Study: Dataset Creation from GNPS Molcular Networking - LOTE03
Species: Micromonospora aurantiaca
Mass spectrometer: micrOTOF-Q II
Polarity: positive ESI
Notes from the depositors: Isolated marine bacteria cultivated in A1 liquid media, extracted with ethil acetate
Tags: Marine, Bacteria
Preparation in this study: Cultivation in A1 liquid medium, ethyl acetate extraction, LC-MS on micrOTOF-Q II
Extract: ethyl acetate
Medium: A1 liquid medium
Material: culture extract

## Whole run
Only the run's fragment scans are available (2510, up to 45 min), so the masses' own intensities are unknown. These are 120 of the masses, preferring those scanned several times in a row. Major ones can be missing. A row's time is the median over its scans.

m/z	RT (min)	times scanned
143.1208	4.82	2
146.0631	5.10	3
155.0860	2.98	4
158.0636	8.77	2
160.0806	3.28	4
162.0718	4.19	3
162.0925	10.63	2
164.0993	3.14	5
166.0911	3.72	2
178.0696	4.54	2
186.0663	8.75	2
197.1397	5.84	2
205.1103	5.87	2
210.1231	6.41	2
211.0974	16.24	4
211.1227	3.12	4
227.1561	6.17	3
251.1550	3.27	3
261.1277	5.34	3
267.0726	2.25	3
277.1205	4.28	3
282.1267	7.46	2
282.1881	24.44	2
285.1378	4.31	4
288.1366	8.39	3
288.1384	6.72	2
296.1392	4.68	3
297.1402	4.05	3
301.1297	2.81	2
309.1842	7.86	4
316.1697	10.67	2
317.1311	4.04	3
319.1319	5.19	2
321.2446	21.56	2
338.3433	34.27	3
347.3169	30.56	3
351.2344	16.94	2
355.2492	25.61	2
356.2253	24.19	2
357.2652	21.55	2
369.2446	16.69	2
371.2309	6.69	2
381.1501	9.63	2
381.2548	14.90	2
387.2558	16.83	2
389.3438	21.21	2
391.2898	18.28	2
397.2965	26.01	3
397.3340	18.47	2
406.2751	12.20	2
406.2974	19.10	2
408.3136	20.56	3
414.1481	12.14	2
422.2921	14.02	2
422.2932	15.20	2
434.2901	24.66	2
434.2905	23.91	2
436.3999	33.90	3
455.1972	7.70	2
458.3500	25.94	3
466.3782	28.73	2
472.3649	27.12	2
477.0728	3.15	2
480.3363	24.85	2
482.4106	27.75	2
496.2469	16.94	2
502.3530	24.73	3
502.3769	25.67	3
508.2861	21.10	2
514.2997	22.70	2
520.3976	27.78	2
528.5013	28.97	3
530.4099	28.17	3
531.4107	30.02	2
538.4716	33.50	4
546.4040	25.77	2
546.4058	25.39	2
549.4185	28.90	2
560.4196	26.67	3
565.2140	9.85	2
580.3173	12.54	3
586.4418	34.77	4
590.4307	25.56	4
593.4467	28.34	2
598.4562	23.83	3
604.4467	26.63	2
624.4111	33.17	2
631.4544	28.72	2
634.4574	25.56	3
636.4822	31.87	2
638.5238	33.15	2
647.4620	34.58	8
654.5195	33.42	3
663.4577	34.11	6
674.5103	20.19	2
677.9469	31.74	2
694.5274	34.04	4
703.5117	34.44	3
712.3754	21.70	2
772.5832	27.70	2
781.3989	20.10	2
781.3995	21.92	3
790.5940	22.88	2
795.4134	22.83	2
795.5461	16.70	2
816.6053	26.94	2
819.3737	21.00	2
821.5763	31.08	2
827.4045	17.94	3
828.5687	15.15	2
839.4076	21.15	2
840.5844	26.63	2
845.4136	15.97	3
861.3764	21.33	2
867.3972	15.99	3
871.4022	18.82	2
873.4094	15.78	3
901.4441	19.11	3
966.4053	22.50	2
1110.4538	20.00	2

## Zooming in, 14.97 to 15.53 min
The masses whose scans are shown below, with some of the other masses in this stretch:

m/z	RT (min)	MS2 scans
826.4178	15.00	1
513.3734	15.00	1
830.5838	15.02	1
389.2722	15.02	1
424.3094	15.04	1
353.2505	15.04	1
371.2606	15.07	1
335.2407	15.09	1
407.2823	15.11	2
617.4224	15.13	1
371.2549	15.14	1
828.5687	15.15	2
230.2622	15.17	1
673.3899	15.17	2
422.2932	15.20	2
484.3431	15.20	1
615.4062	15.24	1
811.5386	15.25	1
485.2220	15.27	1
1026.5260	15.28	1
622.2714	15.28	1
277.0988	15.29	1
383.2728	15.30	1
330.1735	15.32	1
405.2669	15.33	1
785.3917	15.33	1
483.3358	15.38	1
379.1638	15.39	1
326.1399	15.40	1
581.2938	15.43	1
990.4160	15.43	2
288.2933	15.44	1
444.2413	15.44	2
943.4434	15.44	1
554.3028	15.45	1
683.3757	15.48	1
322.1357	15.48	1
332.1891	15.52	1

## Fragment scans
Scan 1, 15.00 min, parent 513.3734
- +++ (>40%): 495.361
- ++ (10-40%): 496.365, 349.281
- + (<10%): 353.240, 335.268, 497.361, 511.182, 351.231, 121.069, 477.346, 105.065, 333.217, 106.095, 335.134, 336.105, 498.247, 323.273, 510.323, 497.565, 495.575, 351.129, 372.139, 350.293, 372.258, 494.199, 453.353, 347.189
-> Neutral losses: H2O to 495.361. Ranked ion formulas (unconfirmed): C31H49N2O4+, score 0.29.

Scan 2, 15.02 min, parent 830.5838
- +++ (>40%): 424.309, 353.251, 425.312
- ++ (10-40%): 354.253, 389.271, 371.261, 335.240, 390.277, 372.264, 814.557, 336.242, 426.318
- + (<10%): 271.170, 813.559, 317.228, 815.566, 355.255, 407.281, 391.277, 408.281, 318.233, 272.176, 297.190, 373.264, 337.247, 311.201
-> Best ion formula, uncertain: C48H80NO10+. This ion alone may not settle the call. (p = 0.84).
Peaks:
- 271.170: C18H23O2+
- 317.228: C24H29+
- 336.242: C16H34NO6+
- 389.271: C24H37O4+
- 407.281: C24H39O5+
- 424.309: C24H42NO5+
- 425.312: C21H45O8+
- 813.559: C48H77O10+ (NH3 lost)

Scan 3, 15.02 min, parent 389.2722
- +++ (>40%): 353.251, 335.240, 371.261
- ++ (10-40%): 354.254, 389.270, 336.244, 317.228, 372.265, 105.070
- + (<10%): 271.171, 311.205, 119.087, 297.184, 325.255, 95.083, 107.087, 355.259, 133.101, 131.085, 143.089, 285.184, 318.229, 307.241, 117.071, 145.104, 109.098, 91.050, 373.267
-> The ion is C24H37O4+. (p = 1.00). Likely class: Steroids and steroid derivatives.
Peaks:
- 105.070: C8H9+
- 107.087: C8H11+
- 119.087: C9H11+
- 271.171: C18H23O2+ (C6H14O2 lost)
- 317.228: C24H29+
- 325.255: C23H33O+ (CH2O2 + H2O lost)
- 335.240: C24H31O+ (3 H2O lost)
- 353.251: C24H33O2+ (2 H2O lost)
- 371.261: C24H35O3+ (H2O lost)
- 389.270: C24H37O4+ precursor

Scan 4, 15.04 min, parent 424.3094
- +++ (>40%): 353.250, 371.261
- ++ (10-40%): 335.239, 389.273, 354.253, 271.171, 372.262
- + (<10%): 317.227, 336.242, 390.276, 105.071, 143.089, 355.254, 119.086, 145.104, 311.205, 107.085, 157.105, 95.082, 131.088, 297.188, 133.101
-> Likely 7-Ketodeoxycholic acid, CC(CCC(=O)O)C1CCC2C3C(=O)CC4CC(O)CCC4(C)C3CC(O)C12C or a close isomer (C24H38O5, [M+NH4]+). (p = 0.85). Likely class: Steroids and steroid derivatives.
Candidates for C24H38O5 [M+NH4]+, with the chance of each:
- 7-Ketodeoxycholic acid, CC(CCC(=O)O)C1CCC2C3C(=O)CC4CC(O)CCC4(C)C3CC(O)C12C (47%)
- none of these (53%)
Peaks:
- 105.071: C8H9+
- 335.239: C24H31O+
- 353.250: C24H33O2+
- 371.261: C24H35O3+ (2 H2O + NH3 lost)
- 389.273: C24H37O4+ (H2O + NH3 lost)

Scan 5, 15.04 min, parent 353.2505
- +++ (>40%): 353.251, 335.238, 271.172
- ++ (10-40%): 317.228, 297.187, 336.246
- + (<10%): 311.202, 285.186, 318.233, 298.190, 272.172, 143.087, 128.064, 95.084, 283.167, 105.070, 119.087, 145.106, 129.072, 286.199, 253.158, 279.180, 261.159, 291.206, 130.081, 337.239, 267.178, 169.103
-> The ion is C24H33O2+. Possibly formed in the source. (p = 0.97).
Peaks:
- 95.084: C7H11+
- 105.070: C8H9+
- 119.087: C9H11+
- 129.072: C10H9+
- 143.087: C11H11+
- 253.158: C18H21O+ (C6H12O lost)
- 271.172: C18H23O2+ (C6H10 lost)
- 283.167: C19H23O2+ (C5H10 lost)
- 285.186: C19H25O2+ (C5H8 lost)
- 297.187: C20H25O2+ (C4H8 lost)
- 311.202: C21H27O2+ (C3H6 lost)
- 317.228: C24H29+ (2 H2O lost)
- 335.238: C24H31O+ (H2O lost)
- 353.251: C24H33O2+ precursor

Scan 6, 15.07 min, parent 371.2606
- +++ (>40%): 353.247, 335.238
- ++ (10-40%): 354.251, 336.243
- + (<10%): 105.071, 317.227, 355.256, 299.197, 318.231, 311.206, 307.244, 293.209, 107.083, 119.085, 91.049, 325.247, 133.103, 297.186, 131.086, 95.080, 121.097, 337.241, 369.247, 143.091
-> Elutes with scan 4, and together they fit one molecule, C24H38O5, as [M+NH4]+ there and [M+H-2H2O]+ here. From this scan alone: Neutral losses: H2O to 353.247, 2 H2O to 335.238.

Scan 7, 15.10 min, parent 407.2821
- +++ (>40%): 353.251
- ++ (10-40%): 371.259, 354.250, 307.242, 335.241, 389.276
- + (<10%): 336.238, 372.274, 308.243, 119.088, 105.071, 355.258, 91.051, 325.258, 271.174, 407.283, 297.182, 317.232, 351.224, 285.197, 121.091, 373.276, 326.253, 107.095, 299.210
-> Likely 3-alpha-7-beta-12-keto, CC(CCC(=O)O)C1CCC2C3C(O)CC4CC(O)CCC4(C)C3CC(=O)C12C or a close isomer (C24H38O5, [M+H]+). (p = 0.86). Likely class: Steroids and steroid derivatives.
Candidates for C24H38O5 [M+H]+, with the chance of each:
- 3-alpha-7-beta-12-keto, CC(CCC(=O)O)C1CCC2C3C(O)CC4CC(O)CCC4(C)C3CC(=O)C12C (39%)
- 3alpha,12beta-Dihydroxy-11-oxo-5beta-cholan-24-oic Acid, CC(CCC(=O)O)C1CCC2C3CCC4CC(O)CCC4(C)C3C(=O)C(O)C12C (4%)
- 3alpha,9alpha-Dihydroxy-11-oxo-5beta-cholan-24-oic Acid, CC(CCC(=O)O)C1CCC2C3CCC4CC(O)CCC4(C)C3(O)C(=O)CC12C (3%)
- CC(CCC(=O)O)C1CCC2C3C(O)C(=O)C4CC(O)CCC4(C)C3CCC12C (3%)
- none of these (51%)
Peaks:
- 105.071: C8H9+
- 307.242: C23H31+
- 335.241: C24H31O+
- 353.251: C24H33O2+ (3 H2O lost)
- 371.259: C24H35O3+ (2 H2O lost)
- 407.283: C24H39O5+ precursor

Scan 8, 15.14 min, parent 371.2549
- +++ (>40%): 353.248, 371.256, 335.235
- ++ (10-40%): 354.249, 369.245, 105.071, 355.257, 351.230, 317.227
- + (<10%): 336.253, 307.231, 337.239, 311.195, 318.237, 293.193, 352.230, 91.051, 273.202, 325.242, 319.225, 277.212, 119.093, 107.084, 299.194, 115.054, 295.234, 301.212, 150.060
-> The ion is C24H35O3+. A better scan would help confirm this. (p = 0.95).
Candidates, with the chance of each:
- 3-oxochola-4,6-dien-24-oate, CC(CCC(=O)O)C1CCC2C3C=CC4=CC(=O)CCC4(C)C3CCC12C as [M+H]+ (25%)
- 3,12-Diketocholanic acid, CC(CCC(=O)O)C1CCC2C3CCC4CC(=O)CCC4(C)C3CC(=O)C12C as [M+H-H2O]+ (4%)
- none of these (71%)
Peaks:
- 105.071: C8H9+
- 293.193: C21H25O+
- 317.227: C24H29+ (3 H2O lost)
- 319.225: C20H31O3+ (C4H4 lost)
- 335.235: C24H31O+ (2 H2O lost)
- 353.248: C24H33O2+ (H2O lost)
- 371.256: C24H35O3+ precursor

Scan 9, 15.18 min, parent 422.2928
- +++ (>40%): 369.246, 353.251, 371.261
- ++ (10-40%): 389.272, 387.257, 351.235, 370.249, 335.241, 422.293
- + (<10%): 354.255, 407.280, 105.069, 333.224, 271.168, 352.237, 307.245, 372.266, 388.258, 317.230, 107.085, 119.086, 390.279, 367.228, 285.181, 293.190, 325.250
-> Best ion formula, uncertain: C24H40NO5+. The call may need more than this one scan.

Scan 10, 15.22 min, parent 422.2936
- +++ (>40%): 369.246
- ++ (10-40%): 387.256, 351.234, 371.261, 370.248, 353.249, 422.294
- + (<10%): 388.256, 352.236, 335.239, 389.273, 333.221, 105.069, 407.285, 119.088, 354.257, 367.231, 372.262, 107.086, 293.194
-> Best ion formula, uncertain: C24H40NO5+. This ion alone may not settle the call. (p = 0.53).
Peaks:
- 105.069: C8H9+
- 333.221: C24H29O+
- 351.234: C24H31O2+
- 369.246: C24H33O3+ (2 H2O + NH3 lost)
- 387.256: C24H35O4+ (H2O + NH3 lost)
- 422.294: C24H40NO5+ precursor

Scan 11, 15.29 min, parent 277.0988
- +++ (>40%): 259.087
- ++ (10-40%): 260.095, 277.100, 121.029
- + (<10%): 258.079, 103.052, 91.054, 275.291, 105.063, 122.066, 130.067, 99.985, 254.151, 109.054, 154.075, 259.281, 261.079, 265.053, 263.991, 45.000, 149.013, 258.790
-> Best ion formula, uncertain: C17H13N2O2+. (p = 0.57).
Peaks:
- 91.054: C7H7+ (C10H6N2O2 lost)
- 121.029: C7H5O2+ (C10H8N2 lost)
- 130.067: C9H8N+ (C8H5NO2 lost)
- 259.087: C17H11N2O+ (H2O lost)
- 277.100: C17H13N2O2+ precursor

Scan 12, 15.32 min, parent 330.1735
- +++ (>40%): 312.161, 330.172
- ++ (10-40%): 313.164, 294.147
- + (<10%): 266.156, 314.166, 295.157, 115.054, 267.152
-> Likely formula C19H23NO4 ([M+H]+, ion C19H24NO4+). (p = 0.91). Likely class: Quinolines and derivatives.
Candidates for C19H23NO4 [M+H]+, with the chance of each:
- CC1(O)CCC2C(c3c(c4ccccc4[nH]c3=O)OC2(C)C)C1O (in silico) (16%)
- none of these (84%)
Peaks:
- 266.156: C18H20NO+ (CH2O2 + H2O lost)
- 294.147: C19H20NO2+ (2 H2O lost)
- 312.161: C19H22NO3+ (H2O lost)
- 330.172: C19H24NO4+ precursor

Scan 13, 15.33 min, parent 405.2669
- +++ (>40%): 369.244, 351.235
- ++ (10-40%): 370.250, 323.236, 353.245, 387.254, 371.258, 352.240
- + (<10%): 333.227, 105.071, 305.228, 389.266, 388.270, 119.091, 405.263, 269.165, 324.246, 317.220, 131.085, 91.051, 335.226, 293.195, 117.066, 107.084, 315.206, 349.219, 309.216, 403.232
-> Likely formula C24H36O5 ([M+H]+, ion C24H37O5+). (p = 0.84). Likely class: Steroids and steroid derivatives.
Peaks:
- 105.071: C8H9+
- 131.085: C10H11+
- 305.228: C23H29+
- 323.236: C23H31O+
- 351.235: C24H31O2+ (3 H2O lost)
- 369.244: C24H33O3+ (2 H2O lost)
- 387.254: C24H35O4+ (H2O lost)
- 405.263: C24H37O5+ precursor

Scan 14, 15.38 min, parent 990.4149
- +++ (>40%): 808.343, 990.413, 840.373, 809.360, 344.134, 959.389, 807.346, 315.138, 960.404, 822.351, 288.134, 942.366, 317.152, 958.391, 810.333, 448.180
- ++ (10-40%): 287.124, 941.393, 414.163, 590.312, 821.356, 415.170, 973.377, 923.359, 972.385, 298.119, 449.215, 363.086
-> Neutral losses: CH2O to 960.404, CH4O to 958.391.

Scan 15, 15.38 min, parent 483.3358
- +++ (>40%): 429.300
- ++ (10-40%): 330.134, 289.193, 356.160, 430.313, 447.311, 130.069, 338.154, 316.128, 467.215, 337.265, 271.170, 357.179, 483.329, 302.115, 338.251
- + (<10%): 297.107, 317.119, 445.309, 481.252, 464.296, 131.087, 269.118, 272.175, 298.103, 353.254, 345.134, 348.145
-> Best ion formula, uncertain: C27H47O7+. A better scan would help confirm this. Much of the strong signal is not assigned to this ion.

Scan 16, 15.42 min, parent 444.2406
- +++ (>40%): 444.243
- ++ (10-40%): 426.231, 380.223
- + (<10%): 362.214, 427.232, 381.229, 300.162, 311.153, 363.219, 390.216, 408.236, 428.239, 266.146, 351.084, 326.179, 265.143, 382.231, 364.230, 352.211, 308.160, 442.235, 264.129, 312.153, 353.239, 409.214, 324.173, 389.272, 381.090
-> Formula only (level 4): ion C25H34NO6+; adduct uncertain.
Peaks:
- 265.143: C15H21O4+ (C10H13NO2 lost)
- 300.162: C18H22NO3+ (C7H12O3 lost)
- 326.179: C20H24NO3+ (C5H10O3 lost)
- 352.211: C19H30NO5+ (C6H4O lost)
- 362.214: C24H28NO2+
- 364.230: C24H30NO2+ (CH4O4 lost)
- 380.223: C24H30NO3+ (CH2O2 + H2O lost)
- 426.231: C25H32NO5+ (H2O lost)
- 444.243: C25H34NO6+ precursor

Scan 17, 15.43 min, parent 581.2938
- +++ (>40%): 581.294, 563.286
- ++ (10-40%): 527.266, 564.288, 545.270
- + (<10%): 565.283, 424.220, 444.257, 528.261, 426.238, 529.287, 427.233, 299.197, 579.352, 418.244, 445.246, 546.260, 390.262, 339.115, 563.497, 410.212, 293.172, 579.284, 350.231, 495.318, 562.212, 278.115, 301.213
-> Neutral losses: H2O to 563.286, 2 H2O to 545.270. Ranked ion formulas (unconfirmed): C25H45N2O13+, score 0.33.

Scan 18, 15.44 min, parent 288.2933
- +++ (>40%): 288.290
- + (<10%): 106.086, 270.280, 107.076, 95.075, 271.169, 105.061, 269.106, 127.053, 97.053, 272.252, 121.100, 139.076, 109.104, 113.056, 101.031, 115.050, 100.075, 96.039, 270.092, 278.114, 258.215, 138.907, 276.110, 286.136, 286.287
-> Neutral losses: H2O to 270.280.

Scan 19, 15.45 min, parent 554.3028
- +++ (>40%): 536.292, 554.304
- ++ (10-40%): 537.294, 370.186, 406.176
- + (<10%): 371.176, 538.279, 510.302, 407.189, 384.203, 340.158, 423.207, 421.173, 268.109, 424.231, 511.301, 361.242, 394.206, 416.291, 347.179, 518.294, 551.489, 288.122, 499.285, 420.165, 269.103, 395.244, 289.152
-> Neutral losses: H2O to 536.292. Ranked ion formulas (unconfirmed): C28H44NO10+, score 0.39; C34H40N3O4+, score 0.10.

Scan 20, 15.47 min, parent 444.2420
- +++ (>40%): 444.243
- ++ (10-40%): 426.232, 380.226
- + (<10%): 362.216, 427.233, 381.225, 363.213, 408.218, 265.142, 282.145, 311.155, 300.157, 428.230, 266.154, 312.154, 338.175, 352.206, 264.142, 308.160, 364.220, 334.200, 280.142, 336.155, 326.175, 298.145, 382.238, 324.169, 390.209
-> Neutral losses: H2O to 426.232, CH2O2 + H2O to 380.226. Ranked ion formulas (unconfirmed): C25H34NO6+, score 0.85. Assuming C25H34NO6+: fragments: 426.232 C25H32NO5+, 408.218 C25H30NO4+, 380.226 C24H30NO3+, 363.213 C21H31O5+, 362.216 C24H28NO2+, 338.175 C21H24NO3+, 266.154 C18H20NO+, 265.142 C15H21O4+.

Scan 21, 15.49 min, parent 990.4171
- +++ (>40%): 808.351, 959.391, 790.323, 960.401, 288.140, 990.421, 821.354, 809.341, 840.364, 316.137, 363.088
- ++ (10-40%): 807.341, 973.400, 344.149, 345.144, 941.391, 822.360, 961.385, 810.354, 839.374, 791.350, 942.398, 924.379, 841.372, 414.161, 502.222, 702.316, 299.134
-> Neutral losses: CH2O to 960.401, C6H12O6 to 810.354.

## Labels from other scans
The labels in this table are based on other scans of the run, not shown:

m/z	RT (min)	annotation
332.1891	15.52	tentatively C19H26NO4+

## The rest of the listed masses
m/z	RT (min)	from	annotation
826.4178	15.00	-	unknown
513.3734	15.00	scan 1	unknown
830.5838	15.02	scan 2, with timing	probably [2M+NH4]+ of the molecule that gives 424.3094 (likely 7-Ketodeoxycholic acid or an isomer)
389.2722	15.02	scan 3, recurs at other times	C24H37O4+ (perhaps background, or a peak's tail)
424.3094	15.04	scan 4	likely 7-Ketodeoxycholic acid or an isomer, C24H38O5 [M+NH4]+
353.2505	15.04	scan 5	C24H33O2+
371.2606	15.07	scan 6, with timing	probably [M+H-2H2O]+ of the molecule that gives 424.3094 (likely 7-Ketodeoxycholic acid or an isomer)
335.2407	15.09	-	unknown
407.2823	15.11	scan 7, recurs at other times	likely 3-alpha-7-beta-12-keto or an isomer, C24H38O5 [M+H]+ (perhaps background, or a peak's tail)
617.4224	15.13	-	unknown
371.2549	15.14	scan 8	probably C24H35O3+
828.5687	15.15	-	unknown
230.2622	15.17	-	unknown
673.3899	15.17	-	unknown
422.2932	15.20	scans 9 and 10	tentatively C24H40NO5+
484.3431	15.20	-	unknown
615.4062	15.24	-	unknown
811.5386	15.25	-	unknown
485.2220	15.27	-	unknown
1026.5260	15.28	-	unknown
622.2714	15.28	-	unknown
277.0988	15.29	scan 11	tentatively C17H13N2O2+
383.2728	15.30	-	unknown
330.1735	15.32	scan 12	probably C19H23NO4 [M+H]+
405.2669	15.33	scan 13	probably C24H36O5 [M+H]+
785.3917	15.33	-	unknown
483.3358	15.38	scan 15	tentatively C27H47O7+ (the spectrum may be mixed)
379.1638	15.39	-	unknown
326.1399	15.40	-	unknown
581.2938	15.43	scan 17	unknown
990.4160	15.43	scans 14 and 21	unknown
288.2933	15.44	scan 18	unknown
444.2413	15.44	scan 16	C25H34NO6+
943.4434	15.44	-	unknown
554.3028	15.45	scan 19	unknown
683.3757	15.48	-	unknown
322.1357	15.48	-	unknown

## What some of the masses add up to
- At 15.04 min, 3 masses probably come from one molecule, likely 7-Ketodeoxycholic acid or an isomer (C24H38O5): 424.3094 [M+NH4]+, 371.2606 [M+H-2H2O]+ and 830.5838 [2M+NH4]+.